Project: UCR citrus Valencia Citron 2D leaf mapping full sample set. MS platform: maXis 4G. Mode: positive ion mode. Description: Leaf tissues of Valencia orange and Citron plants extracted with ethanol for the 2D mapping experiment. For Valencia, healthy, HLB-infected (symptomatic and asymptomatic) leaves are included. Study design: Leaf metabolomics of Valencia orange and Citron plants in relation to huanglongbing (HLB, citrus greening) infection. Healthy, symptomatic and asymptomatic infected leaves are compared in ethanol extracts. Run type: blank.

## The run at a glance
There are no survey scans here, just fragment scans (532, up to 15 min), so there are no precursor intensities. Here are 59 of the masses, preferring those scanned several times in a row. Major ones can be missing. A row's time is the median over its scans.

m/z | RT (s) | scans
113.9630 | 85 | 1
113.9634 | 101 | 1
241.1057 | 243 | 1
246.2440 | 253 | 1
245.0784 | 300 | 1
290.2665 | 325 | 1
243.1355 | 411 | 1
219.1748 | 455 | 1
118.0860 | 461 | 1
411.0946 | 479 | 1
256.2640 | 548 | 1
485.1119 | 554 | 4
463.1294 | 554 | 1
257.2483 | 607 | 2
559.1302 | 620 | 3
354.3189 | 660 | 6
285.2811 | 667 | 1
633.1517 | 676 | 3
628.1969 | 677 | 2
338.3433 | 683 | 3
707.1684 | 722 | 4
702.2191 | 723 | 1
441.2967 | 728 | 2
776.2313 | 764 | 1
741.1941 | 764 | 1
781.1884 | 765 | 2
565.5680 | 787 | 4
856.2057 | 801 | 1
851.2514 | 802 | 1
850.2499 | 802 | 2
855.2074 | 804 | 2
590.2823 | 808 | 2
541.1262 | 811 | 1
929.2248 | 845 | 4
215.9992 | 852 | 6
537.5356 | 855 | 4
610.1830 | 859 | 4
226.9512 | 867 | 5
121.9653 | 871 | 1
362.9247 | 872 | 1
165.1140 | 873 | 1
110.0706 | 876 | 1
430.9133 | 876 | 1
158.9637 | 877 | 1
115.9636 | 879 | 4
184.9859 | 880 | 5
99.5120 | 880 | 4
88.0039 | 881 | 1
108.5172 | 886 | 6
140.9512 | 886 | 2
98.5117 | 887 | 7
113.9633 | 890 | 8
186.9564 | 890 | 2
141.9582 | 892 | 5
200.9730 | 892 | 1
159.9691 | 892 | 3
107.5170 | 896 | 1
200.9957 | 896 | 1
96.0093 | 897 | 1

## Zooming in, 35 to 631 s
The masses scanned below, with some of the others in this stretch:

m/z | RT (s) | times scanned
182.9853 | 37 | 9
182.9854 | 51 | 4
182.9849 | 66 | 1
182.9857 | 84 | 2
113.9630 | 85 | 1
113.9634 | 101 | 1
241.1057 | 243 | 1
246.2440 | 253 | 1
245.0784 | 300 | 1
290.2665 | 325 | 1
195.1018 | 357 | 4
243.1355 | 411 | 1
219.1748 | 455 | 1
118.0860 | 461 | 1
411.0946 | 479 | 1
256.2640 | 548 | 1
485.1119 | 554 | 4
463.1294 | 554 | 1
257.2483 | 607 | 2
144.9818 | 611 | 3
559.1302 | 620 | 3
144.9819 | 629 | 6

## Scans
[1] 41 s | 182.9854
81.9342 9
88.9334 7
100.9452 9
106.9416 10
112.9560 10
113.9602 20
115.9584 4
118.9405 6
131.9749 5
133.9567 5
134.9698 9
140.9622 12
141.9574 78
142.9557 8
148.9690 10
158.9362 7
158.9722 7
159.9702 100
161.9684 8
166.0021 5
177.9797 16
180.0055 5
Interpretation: Likely inorganic or metal-containing ion. (p = 0.80)

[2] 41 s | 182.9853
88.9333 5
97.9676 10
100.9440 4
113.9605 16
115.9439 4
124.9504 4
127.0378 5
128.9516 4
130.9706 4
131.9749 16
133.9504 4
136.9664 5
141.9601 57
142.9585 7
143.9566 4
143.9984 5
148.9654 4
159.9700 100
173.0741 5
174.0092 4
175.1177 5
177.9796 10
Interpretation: Likely inorganic or metal-containing ion. (p = 0.80)

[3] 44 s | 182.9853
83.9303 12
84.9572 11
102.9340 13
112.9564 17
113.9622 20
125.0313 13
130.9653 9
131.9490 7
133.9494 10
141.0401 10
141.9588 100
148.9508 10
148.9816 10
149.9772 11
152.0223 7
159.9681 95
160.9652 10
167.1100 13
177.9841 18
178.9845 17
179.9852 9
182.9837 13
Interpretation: Likely inorganic or metal-containing ion. A better scan would help confirm this. (p = 0.78)

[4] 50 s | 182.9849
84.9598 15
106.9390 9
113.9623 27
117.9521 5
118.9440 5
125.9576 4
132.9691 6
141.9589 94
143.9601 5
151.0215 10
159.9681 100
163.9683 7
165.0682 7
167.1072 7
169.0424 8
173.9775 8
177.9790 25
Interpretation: Likely inorganic or metal-containing ion. (p = 0.80)

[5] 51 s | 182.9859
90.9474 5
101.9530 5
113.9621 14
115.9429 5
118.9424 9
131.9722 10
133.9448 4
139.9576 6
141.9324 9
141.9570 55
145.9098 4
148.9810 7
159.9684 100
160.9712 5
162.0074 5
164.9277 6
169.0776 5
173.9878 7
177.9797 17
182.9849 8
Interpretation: Likely inorganic or metal-containing ion. (p = 0.80)

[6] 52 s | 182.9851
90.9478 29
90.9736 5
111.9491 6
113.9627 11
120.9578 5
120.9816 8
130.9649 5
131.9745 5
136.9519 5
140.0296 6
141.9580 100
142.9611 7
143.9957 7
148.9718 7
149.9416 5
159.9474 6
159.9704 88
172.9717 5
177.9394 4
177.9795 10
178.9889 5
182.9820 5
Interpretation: Likely inorganic or metal-containing ion. (p = 0.80)

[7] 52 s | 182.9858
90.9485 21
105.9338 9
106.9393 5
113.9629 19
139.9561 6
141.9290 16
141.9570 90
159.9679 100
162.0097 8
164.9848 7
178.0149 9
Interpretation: Likely inorganic or metal-containing ion. (p = 0.80)

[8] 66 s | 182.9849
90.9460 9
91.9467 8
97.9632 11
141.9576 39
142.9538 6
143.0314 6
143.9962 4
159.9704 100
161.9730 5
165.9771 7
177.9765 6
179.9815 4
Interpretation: Likely inorganic or metal-containing ion. (p = 0.80)

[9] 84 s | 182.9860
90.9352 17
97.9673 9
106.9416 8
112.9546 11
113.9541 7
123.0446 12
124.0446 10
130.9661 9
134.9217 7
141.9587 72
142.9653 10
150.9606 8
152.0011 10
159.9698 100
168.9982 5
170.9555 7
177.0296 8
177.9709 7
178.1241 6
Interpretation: Likely inorganic or metal-containing ion. (p = 0.80)

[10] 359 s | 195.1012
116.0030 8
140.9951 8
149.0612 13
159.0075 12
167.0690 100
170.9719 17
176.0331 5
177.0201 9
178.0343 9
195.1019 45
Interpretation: Ion formula probably C11H15O3+. (p = 0.86).
Assigned peaks: 167.0690 = C9H11O3+ (C2H4 lost) | 195.1019 = C11H15O3+ precursor
Candidates for C11H14O3 [M+H]+, with the chance of each: CCOC(=O)C1C2C3CC(=O)C(C3)C12, p=0.13 | ethyl 3-oxotricyclo[3.3.0.02,8]octane-1-carboxylate, CCOC(=O)C12C3CCC1C2C(=O)C3, p=0.07 | 7-methoxy-8-methyl-3,4-dihydro-2H-chromen-6-ol, COc1c(O)cc2c(c1C)OCCC2, p=0.04 | none of these, p=0.76

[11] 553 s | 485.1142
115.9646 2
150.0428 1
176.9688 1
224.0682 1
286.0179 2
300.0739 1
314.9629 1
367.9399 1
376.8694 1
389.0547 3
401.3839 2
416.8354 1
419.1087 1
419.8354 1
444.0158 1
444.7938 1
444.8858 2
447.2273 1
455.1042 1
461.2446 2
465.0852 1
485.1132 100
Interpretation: Ion formula probably C23H21F3N2NaO3S+. Another ion of the same compound would help confirm this.

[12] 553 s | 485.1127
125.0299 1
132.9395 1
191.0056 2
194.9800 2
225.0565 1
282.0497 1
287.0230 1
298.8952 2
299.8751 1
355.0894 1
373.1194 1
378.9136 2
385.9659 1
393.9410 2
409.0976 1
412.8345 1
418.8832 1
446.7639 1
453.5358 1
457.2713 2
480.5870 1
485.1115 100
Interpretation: Ion formula probably C23H21F3N2NaO3S+. Another ion of the same compound would help confirm this.

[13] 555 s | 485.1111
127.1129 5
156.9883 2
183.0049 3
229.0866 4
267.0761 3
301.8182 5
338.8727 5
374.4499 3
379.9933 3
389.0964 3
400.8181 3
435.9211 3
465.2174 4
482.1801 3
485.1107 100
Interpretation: Ion formula probably C23H21F3N2NaO3S+. Another ion of the same compound would help confirm this.

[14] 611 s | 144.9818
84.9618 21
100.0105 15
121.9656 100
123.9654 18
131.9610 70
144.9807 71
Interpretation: Likely inorganic or metal-containing ion. (p = 0.80)

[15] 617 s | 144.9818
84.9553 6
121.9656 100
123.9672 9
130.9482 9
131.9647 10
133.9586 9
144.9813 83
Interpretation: Ion formula probably C2H7ClO3P+. A better scan would help confirm this.

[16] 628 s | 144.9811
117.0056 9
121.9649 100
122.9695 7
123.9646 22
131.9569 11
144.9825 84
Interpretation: Likely inorganic or metal-containing ion. (p = 0.80)

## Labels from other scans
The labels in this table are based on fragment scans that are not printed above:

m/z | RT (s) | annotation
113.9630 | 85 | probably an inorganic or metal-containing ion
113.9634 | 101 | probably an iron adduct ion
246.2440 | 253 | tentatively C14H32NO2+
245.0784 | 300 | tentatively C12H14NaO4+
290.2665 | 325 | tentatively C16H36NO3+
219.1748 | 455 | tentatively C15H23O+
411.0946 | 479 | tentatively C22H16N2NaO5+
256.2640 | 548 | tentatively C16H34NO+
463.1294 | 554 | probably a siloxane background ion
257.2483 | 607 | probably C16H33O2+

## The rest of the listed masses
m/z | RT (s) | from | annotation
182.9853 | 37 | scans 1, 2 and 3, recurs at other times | probably an inorganic or metal-containing ion (perhaps background, or a peak's tail)
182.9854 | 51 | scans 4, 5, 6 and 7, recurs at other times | probably an inorganic or metal-containing ion (perhaps background, or a peak's tail)
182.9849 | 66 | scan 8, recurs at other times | probably an inorganic or metal-containing ion (perhaps background, or a peak's tail)
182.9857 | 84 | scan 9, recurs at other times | probably an inorganic or metal-containing ion (perhaps background, or a peak's tail)
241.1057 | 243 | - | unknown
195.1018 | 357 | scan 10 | tentatively C11H15O3+
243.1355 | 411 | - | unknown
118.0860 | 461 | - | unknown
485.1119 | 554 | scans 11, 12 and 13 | tentatively C23H21F3N2NaO3S+
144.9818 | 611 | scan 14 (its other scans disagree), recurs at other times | probably an inorganic or metal-containing ion (perhaps background, or a peak's tail)
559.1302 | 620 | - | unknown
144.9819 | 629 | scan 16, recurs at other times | probably an inorganic or metal-containing ion (perhaps background, or a peak's tail)